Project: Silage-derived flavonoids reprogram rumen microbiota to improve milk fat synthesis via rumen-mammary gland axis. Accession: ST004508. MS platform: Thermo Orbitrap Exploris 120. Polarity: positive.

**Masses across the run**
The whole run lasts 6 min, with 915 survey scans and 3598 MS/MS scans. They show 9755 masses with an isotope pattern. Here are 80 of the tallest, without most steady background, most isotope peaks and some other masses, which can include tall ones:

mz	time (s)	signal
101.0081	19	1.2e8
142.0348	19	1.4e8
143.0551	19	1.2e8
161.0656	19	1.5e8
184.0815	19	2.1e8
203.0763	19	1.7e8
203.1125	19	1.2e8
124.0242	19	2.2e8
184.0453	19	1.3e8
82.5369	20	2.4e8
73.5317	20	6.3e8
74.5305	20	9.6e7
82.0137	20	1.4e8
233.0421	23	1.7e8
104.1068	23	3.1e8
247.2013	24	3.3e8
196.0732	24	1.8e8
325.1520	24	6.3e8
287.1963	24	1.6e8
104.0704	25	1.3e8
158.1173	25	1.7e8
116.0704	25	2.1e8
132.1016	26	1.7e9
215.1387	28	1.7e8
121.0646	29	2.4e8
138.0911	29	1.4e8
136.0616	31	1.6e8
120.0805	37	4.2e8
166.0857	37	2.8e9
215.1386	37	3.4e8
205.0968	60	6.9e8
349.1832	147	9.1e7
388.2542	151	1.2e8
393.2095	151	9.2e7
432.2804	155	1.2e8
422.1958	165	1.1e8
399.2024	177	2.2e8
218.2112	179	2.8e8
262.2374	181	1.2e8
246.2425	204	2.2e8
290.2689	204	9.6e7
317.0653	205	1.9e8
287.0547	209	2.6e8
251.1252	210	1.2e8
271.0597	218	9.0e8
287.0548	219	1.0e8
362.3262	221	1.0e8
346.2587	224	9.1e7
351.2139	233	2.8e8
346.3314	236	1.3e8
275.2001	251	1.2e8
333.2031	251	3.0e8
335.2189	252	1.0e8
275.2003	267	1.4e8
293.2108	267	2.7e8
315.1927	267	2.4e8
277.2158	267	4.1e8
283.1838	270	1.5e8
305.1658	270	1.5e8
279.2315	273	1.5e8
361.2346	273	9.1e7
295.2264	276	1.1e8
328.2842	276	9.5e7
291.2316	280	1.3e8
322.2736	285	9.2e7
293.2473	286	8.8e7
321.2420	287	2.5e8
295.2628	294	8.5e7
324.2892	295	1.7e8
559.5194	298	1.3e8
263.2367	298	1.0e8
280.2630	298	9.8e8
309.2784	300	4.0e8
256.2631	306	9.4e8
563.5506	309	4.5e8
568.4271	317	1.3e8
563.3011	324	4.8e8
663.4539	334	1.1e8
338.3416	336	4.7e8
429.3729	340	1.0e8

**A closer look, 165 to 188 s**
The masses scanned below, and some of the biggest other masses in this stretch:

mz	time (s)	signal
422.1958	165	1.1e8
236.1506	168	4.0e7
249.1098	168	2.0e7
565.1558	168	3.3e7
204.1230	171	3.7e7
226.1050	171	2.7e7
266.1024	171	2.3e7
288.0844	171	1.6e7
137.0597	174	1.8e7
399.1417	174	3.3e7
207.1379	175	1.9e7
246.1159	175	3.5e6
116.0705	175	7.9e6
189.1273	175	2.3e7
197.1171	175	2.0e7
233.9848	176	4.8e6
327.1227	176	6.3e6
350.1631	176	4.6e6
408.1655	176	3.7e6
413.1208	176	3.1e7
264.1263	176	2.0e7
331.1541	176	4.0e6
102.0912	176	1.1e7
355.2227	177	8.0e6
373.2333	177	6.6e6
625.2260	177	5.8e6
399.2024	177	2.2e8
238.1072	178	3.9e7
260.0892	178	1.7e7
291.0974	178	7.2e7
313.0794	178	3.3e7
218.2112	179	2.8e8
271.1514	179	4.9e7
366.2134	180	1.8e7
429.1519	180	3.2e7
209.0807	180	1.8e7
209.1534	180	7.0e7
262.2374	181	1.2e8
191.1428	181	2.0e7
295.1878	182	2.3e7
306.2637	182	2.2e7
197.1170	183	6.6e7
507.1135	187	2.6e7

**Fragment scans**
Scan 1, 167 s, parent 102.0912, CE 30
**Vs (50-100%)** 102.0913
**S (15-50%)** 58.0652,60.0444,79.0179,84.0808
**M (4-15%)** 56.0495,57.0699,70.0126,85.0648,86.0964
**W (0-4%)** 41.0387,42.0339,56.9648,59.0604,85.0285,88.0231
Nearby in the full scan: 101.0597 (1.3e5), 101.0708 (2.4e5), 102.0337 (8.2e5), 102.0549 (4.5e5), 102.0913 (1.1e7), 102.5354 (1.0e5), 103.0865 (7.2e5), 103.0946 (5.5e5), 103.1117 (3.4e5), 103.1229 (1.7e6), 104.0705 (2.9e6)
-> The ion is C5H12NO+. Confidence 0.98.
Fragment ions:
- 102.0913 C5H12NO+ (precursor)
- 85.0648 C5H9O+ (NH3 lost)
- 84.0808 C5H10N+ (H2O lost)
- 60.0444 C2H6NO+ (C3H6 lost)
- 58.0652 C3H8N+ (C2H4O lost)
- 57.0699 C4H9+ (CH3NO lost)
- 56.0495 C3H6N+ (C2H6O lost)
- 42.0339 C2H4N+ (C3H8O lost)

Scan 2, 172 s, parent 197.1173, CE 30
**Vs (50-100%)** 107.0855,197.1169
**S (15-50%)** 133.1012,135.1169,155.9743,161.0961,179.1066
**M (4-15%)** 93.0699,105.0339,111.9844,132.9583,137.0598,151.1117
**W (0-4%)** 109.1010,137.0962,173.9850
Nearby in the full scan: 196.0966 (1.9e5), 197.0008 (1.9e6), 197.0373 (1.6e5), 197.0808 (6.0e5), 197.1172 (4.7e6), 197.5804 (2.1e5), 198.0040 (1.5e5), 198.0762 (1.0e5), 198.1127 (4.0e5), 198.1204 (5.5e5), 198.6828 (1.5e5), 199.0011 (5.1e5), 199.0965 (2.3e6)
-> C11H16O3, [M+H]+: Loliolide or an isomer (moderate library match). C1C(O)CC(C)(C)C2=CC(=O)OC12C. Compound class: Benzofurans.
Fragment ions:
- 197.1169 C11H17O3+ (precursor)
- 179.1066 C11H15O2+ (H2O lost)
- 161.0961 C11H13O+ (2 H2O lost)
- 151.1117 C10H15O+ (CH2O2 lost)
- 137.0962 C9H13O+ (C2H4O2 lost)
- 137.0598 C8H9O2+ (C3H8O lost)
- 135.1169 C10H15+ (CH2O3 lost)
- 133.1012 C10H13+ (CH2O2 + H2O lost)
- 109.1010 C8H13+ (C3H4O3 lost)
- 107.0855 C8H11+ (C3H6O3 lost)
- 93.0699 C7H9+

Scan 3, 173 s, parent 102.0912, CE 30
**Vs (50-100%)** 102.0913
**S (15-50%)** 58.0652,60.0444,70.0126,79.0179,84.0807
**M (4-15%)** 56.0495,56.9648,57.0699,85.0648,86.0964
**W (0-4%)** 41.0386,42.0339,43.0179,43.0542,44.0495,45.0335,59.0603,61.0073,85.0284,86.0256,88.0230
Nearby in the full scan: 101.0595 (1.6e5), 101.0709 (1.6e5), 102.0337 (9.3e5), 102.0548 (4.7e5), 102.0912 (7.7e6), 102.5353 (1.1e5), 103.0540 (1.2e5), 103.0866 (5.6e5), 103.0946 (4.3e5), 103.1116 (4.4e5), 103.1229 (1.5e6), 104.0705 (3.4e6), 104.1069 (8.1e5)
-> The ion is C5H12NO+. Confidence 0.98.
Fragment ions:
- 102.0913 C5H12NO+ (precursor)
- 85.0648 C5H9O+ (NH3 lost)
- 84.0807 C5H10N+ (H2O lost)
- 60.0444 C2H6NO+ (C3H6 lost)
- 58.0652 C3H8N+ (C2H4O lost)
- 57.0699 C4H9+ (CH3NO lost)
- 56.0495 C3H6N+ (C2H6O lost)
- 43.0179 C2H3O+ (C3H9N lost)
- 42.0339 C2H4N+ (C3H8O lost)

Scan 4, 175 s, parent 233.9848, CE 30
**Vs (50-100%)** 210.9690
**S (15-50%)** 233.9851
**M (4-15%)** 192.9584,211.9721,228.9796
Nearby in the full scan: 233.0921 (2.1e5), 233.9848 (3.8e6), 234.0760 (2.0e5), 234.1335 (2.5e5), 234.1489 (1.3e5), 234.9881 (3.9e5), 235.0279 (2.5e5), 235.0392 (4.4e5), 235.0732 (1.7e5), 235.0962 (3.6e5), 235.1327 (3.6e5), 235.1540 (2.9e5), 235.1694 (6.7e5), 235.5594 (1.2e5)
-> Likely inorganic or metal-containing ion. Confidence 0.80.

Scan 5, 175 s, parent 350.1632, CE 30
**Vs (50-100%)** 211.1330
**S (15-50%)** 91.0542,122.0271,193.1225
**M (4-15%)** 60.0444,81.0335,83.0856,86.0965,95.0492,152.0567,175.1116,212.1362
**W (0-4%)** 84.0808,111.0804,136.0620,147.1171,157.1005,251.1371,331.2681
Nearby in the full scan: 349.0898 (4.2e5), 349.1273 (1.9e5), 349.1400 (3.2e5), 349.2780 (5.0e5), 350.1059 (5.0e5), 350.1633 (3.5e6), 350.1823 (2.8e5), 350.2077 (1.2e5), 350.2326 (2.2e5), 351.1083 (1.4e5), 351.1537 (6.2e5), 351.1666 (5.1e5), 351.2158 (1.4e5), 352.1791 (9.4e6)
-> Tentative formulas, best first: C15H28NO6S+ 0.52. The first would be C15H27NO6S as [M+H]+. If C15H28NO6S+: assigned product ions: 211.1330 C12H19O3+, 193.1225 C12H17O2+, 175.1116 C12H15O+, 122.0271 C3H8NO2S+, 95.0492 C6H7O+, 91.0542 C7H7+, 86.0965 C5H12N+, 83.0856 C6H11+, 81.0335 C5H5O+, 60.0444 C2H6NO+. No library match.

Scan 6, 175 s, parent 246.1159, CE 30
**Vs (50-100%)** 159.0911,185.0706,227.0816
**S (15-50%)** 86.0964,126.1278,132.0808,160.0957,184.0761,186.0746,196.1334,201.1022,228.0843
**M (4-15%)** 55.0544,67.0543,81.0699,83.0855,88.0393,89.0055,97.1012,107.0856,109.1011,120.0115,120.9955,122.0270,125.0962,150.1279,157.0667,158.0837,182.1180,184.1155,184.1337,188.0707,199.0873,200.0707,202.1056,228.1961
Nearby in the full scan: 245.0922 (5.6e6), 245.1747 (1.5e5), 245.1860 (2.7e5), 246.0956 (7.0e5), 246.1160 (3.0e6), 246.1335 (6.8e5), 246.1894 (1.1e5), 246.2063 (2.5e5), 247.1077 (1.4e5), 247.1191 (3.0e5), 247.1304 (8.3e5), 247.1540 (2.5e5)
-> The ion is C11H20NO3S+. Another ion of the same compound would help confirm this.

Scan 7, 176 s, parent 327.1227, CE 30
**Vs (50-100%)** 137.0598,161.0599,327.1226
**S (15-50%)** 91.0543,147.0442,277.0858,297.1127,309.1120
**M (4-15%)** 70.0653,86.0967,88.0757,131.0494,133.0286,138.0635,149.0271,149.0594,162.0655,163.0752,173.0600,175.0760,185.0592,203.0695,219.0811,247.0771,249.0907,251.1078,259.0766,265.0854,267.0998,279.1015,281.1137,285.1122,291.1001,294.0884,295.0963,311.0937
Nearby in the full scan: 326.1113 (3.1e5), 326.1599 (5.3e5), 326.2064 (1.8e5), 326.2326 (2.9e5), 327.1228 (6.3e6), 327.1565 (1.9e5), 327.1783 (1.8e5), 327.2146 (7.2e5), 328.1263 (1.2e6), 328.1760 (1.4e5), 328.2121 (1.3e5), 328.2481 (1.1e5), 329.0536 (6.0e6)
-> The ion is C19H19O5+. Confidence 1.00.
Fragment ions:
- 327.1226 C19H19O5+ (precursor)
- 309.1120 C19H17O4+ (H2O lost)
- 297.1127 C18H17O4+ (CH2O lost)
- 295.0963 C18H15O4+ (CH4O lost)
- 285.1122 C17H17O4+ (C2H2O lost)
- 279.1015 C18H15O3+ (CH4O2 lost)
- 277.0858 C18H13O3+
- 265.0854 C17H13O3+ (C2H6O2 lost)
- 249.0907 C17H13O2+ (C2H6O3 lost)
- 219.0811 C16H11O+
- 203.0695 C12H11O3+
- 185.0592 C12H9O2+
- 175.0760 C11H11O2+
- 173.0600 C11H9O2+
- 163.0752 C10H11O2+
- 161.0599 C10H9O2+
- 149.0594 C9H9O2+
- 147.0442 C9H7O2+
- 137.0598 C8H9O2+
- 133.0286 C8H5O2+
- 131.0494 C9H7O+
- 91.0543 C7H7+

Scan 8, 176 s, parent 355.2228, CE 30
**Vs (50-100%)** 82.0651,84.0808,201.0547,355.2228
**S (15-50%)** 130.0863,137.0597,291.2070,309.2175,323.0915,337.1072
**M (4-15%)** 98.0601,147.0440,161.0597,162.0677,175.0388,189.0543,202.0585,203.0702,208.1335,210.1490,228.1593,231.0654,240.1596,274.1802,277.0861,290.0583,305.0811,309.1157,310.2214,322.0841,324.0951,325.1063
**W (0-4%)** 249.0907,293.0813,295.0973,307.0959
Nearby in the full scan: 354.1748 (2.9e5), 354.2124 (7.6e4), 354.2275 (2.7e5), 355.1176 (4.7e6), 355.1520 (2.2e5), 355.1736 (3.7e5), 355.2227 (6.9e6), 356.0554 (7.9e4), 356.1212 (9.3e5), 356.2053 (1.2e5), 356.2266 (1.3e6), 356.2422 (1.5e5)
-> Ion formula probably C18H31N2O5+. Confidence 0.57.
Fragment ions:
- 355.2228 C18H31N2O5+ (precursor)
- 309.2175 C17H29N2O3+ (CH2O2 lost)
- 291.2070 C17H27N2O2+ (CH2O2 + H2O lost)
- 274.1802 C17H24NO2+
- 240.1596 C13H22NO3+
- 228.1593 C12H22NO3+
- 210.1490 C12H20NO2+
- 208.1335 C12H18NO2+
- 189.0543 C11H9O3+
- 175.0388 C10H7O3+
- 162.0677 C10H10O2+•
- 161.0597 C10H9O2+
- 147.0440 C9H7O2+
- 137.0597 C8H9O2+
- 130.0863 C6H12NO2+
- 98.0601 C5H8NO+
- 84.0808 C5H10N+
- 82.0651 C5H8N+
Candidates for C18H30N2O5 [M+H]+, with the chance of each:
- NC(CCCCN=C1CCC(=O)C1CCCCCCC(=O)O)C(=O)O (in silico) (0.10)
- something else (0.90)

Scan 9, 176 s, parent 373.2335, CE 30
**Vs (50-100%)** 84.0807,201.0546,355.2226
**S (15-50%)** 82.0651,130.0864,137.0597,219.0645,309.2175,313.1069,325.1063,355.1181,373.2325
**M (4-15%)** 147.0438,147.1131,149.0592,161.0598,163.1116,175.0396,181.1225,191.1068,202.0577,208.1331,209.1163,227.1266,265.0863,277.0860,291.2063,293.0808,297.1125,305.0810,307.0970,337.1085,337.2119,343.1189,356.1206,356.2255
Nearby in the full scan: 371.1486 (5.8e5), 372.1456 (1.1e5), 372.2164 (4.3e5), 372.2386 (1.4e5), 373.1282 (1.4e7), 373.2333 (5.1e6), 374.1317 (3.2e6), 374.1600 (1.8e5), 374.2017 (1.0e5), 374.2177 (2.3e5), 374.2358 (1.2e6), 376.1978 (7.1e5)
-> Ion formula probably C18H33N2O6+. The call may need more than this one scan. Confidence 0.66. The spectrum may be mixed.
Fragment ions:
- 373.2325 C18H33N2O6+ (precursor)
- 355.2226 C18H31N2O5+ (H2O lost)
- 337.2119 C18H29N2O4+ (2 H2O lost)
- 309.2175 C17H29N2O3+ (CH2O2 + H2O lost)
- 291.2063 C17H27N2O2+
- 209.1163 C12H17O3+
- 208.1331 C12H18NO2+
- 201.0546 C12H9O3+
- 191.1068 C12H15O2+
- 181.1225 C11H17O2+
- 175.0396 C10H7O3+
- 163.1116 C11H15O+
- 161.0598 C10H9O2+
- 149.0592 C9H9O2+
- 147.1131 C6H15N2O2+
- 147.0438 C9H7O2+
- 137.0597 C8H9O2+
- 130.0864 C6H12NO2+
- 84.0807 C5H10N+
- 82.0651 C5H8N+

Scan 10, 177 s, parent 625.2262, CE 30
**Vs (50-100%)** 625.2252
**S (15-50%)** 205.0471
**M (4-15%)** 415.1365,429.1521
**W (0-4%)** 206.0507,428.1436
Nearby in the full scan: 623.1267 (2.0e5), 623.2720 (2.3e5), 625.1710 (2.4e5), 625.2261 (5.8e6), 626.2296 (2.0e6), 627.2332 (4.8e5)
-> Ion formula probably C31H38NaO12+. Confidence 0.67.
Fragment ions:
- 625.2252 C31H38NaO12+ (precursor)
- 429.1521 C21H26NaO8+
- 415.1365 C20H24NaO8+
- 205.0471 C9H10NaO4+

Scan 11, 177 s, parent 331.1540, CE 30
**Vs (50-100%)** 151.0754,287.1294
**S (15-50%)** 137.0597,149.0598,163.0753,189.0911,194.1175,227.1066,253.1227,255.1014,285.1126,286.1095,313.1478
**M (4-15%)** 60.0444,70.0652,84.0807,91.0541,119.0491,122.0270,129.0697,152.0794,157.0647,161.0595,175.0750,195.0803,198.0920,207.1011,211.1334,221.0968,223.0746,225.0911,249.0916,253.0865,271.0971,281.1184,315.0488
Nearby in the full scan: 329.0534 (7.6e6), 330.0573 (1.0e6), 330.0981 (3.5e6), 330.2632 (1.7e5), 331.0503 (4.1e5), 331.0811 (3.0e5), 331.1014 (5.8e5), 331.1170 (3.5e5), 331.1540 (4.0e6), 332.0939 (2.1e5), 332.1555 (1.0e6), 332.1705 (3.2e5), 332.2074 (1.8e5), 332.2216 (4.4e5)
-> Likely formula C19H22O5 ([M+H]+, ion C19H23O5+). Confidence 0.92.
Fragment ions:
- 285.1126 C17H17O4+ (C2H6O lost)
- 281.1184 C18H17O3+
- 271.0971 C16H15O4+ (C3H8O lost)
- 255.1014 C16H15O3+ (C3H8O2 lost)
- 253.1227 C17H17O2+ (C2H6O3 lost)
- 253.0865 C16H13O3+
- 249.0916 C17H13O2+
- 227.1066 C15H15O2+
- 225.0911 C15H13O2+
- 221.0968 C16H13O+
- 211.1334 C12H19O3+
- 207.1011 C12H15O3+
- 195.0803 C14H11O+
- 189.0911 C12H13O2+
- 175.0750 C11H11O2+
- 163.0753 C10H11O2+
- 161.0595 C10H9O2+
- 157.0647 C11H9O+
- 151.0754 C9H11O2+
- 149.0598 C9H9O2+
- 137.0597 C8H9O2+
- 129.0697 C10H9+
- 119.0491 C8H7O+
- 91.0541 C7H7+

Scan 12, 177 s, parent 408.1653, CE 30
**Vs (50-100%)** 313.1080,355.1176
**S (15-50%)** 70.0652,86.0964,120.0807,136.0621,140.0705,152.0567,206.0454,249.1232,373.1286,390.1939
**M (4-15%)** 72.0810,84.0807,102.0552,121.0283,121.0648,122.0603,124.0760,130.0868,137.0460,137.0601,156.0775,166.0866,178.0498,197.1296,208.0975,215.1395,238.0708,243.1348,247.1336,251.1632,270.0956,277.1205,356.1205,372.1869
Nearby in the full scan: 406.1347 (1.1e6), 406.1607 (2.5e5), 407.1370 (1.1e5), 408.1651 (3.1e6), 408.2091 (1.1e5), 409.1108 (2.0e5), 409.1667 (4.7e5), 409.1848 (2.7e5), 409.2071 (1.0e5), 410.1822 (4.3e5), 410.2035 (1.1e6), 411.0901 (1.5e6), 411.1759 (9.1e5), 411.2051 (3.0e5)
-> Ion formula probably C20H26NO8+. Confidence 0.55.
Fragment ions:
- 373.1286 C20H21O7+ (H2O + NH3 lost)
- 355.1176 C20H19O6+ (2 H2O + NH3 lost)
- 313.1080 C18H17O5+
- 251.1632 C15H23O3+
- 247.1336 C15H19O3+
- 238.0708 C11H12NO5+
- 208.0975 C11H14NO3+
- 206.0454 C10H8NO4+
- 178.0498 C9H8NO3+
- 166.0866 C9H12NO2+
- 140.0705 C7H10NO2+
- 137.0601 C8H9O2+
- 130.0868 C6H12NO2+
- 124.0760 C7H10NO+
- 122.0603 C7H8NO+
- 121.0648 C8H9O+
- 121.0283 C7H5O2+
- 120.0807 C8H10N+
- 102.0552 C4H8NO2+
- 86.0964 C5H12N+
- 84.0807 C5H10N+
- 72.0810 C4H10N+
- 70.0652 C4H8N+

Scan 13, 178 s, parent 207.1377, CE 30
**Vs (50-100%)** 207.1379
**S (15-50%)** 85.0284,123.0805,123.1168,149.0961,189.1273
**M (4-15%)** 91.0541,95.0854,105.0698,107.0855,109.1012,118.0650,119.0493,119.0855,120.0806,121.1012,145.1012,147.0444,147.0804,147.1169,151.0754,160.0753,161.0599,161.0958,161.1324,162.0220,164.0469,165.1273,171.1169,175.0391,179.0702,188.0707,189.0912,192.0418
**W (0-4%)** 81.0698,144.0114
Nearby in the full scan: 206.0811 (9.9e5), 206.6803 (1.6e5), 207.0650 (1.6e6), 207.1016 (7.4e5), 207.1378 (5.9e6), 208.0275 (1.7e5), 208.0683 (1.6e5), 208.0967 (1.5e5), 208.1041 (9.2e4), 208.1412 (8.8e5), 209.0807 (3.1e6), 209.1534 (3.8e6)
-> Precursor ion composition C13H19O2+; no structure assigned.
Fragment ions:
- 207.1379 C13H19O2+ (precursor)
- 189.1273 C13H17O+ (H2O lost)
- 171.1169 C13H15+ (2 H2O lost)
- 165.1273 C11H17O+ (C2H2O lost)
- 161.1324 C12H17+ (CH2O2 lost)
- 161.0958 C11H13O+ (C2H6O lost)
- 151.0754 C9H11O2+ (C4H8 lost)
- 149.0961 C10H13O+ (C3H6O lost)
- 147.1169 C11H15+ (C2H4O2 lost)
- 147.0804 C10H11O+ (C3H8O lost)
- 145.1012 C11H13+ (C2H6O2 lost)
- 123.1168 C9H15+ (C4H4O2 lost)
- 123.0805 C8H11O+ (C5H8O lost)
- 121.1012 C9H13+ (C4H6O2 lost)
- 119.0855 C9H11+ (C4H8O2 lost)
- 119.0493 C8H7O+ (C5H12O lost)
- 109.1012 C8H13+ (C5H6O2 lost)
- 107.0855 C8H11+
- 105.0698 C8H9+
- 95.0854 C7H11+
- 91.0541 C7H7+
- 85.0284 C4H5O2+
- 81.0698 C6H9+

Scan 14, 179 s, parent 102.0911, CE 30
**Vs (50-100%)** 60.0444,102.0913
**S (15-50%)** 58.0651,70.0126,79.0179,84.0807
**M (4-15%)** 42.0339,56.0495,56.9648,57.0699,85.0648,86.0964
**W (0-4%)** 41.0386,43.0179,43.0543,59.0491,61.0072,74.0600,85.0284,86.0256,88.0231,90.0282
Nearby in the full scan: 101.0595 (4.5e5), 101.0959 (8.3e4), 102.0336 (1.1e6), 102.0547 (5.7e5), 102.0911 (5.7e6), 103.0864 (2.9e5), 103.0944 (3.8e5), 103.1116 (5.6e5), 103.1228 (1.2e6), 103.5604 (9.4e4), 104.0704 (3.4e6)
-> The ion is C5H12NO+. May be an in-source fragment. Confidence 0.98.
Fragment ions:
- 102.0913 C5H12NO+ (precursor)
- 85.0648 C5H9O+ (NH3 lost)
- 84.0807 C5H10N+ (H2O lost)
- 60.0444 C2H6NO+ (C3H6 lost)
- 59.0491 C3H7O+ (C2H5N lost)
- 58.0651 C3H8N+ (C2H4O lost)
- 57.0699 C4H9+ (CH3NO lost)
- 56.0495 C3H6N+ (C2H6O lost)
- 43.0179 C2H3O+ (C3H9N lost)
- 42.0339 C2H4N+ (C3H8O lost)

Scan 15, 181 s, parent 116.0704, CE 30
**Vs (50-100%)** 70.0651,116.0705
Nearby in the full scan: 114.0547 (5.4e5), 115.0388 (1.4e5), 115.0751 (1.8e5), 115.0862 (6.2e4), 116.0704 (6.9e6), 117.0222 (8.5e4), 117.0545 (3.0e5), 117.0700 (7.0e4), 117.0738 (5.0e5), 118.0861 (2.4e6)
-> The ion is C5H10NO2+. Confidence 1.00. Class: Carboxylic acids and derivatives. May be an in-source fragment.
Fragment ions:
- 116.0705 C5H10NO2+ (precursor)
- 70.0651 C4H8N+ (CH2O2 lost)

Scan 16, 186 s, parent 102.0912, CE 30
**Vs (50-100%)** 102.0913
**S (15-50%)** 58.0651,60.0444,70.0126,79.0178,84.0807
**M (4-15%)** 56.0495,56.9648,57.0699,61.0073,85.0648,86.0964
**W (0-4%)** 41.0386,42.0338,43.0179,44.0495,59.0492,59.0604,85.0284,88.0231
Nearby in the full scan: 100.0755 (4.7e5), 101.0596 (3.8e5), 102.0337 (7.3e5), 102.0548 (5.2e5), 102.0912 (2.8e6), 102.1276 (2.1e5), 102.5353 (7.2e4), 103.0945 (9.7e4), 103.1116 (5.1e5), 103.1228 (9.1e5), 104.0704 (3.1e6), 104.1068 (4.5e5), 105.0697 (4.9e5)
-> The ion is C5H12NO+. Confidence 0.98.
Fragment ions:
- 102.0913 C5H12NO+ (precursor)
- 85.0648 C5H9O+ (NH3 lost)
- 84.0807 C5H10N+ (H2O lost)
- 60.0444 C2H6NO+ (C3H6 lost)
- 58.0651 C3H8N+ (C2H4O lost)
- 57.0699 C4H9+ (CH3NO lost)
- 56.0495 C3H6N+ (C2H6O lost)
- 42.0338 C2H4N+ (C3H8O lost)

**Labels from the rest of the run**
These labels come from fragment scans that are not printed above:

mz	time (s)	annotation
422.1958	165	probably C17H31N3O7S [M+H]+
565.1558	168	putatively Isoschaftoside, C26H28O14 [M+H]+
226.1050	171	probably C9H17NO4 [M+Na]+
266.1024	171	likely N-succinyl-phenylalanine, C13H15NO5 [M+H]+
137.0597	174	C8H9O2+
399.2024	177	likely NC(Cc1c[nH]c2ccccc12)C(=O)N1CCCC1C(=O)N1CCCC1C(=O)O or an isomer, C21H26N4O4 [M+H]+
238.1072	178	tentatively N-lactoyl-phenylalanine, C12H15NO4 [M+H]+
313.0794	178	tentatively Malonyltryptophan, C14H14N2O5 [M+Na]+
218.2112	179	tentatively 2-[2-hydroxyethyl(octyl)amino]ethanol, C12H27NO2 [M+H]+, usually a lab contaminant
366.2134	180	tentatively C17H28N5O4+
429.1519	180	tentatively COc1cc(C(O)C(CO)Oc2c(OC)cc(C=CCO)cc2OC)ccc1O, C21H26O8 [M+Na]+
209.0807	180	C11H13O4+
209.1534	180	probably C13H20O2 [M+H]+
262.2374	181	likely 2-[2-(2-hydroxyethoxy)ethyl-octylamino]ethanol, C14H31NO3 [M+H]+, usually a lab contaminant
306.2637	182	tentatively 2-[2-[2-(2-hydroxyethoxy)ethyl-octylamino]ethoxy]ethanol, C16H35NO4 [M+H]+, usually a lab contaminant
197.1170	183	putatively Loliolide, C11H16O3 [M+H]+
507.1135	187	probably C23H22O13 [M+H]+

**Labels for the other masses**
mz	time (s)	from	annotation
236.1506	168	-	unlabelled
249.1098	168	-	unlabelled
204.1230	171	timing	probably [M+H]+ of the molecule that gives 226.1050 (C9H17NO4)
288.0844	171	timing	probably [M+Na]+ of the molecule that gives 266.1024 (likely N-succinyl-phenylalanine)
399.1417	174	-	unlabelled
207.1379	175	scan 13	C13H19O2+
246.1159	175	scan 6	probably C11H20NO3S+
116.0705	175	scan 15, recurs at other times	C5H10NO2+ (perhaps background, or a peak's tail)
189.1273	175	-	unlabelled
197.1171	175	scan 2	tentatively Loliolide or an isomer, C11H16O3 [M+H]+
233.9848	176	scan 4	probably an inorganic or metal-containing ion
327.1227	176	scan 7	C19H19O5+
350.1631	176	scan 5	unlabelled
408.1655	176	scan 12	tentatively C20H26NO8+
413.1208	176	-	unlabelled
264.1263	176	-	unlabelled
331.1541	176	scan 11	probably C19H22O5 [M+H]+
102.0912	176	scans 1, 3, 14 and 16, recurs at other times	C5H12NO+ (perhaps background, or a peak's tail)
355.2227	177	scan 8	tentatively C18H31N2O5+
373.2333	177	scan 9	tentatively C18H33N2O6+ (the spectrum may be mixed)
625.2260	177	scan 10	tentatively C31H38NaO12+
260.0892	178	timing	probably [M+Na]+ of the molecule that gives 238.1072 (tentatively N-lactoyl-phenylalanine)
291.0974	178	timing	probably [M+H]+ of the molecule that gives 313.0794 (tentatively Malonyltryptophan)
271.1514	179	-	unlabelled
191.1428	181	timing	probably [M+H-H2O]+ of the molecule that gives 209.1534 (C13H20O2)
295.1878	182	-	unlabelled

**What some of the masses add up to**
- At 171 s, 2 masses probably come from one molecule, likely N-succinyl-phenylalanine (C13H15NO5): 266.1024 [M+H]+ and 288.0844 [M+Na]+.
- At 171 s, 2 masses probably come from one molecule, C9H17NO4: 226.1050 [M+Na]+ and 204.1230 [M+H]+.
- At 178 s, 2 masses probably come from one molecule, tentatively N-lactoyl-phenylalanine (C12H15NO4): 238.1072 [M+H]+ and 260.0892 [M+Na]+.
- At 178 s, 2 masses probably come from one molecule, tentatively Malonyltryptophan (C14H14N2O5): 313.0794 [M+Na]+ and 291.0974 [M+H]+.
- At 180 s, 2 masses probably come from one molecule, C13H20O2: 209.1534 [M+H]+ and 191.1428 [M+H-H2O]+.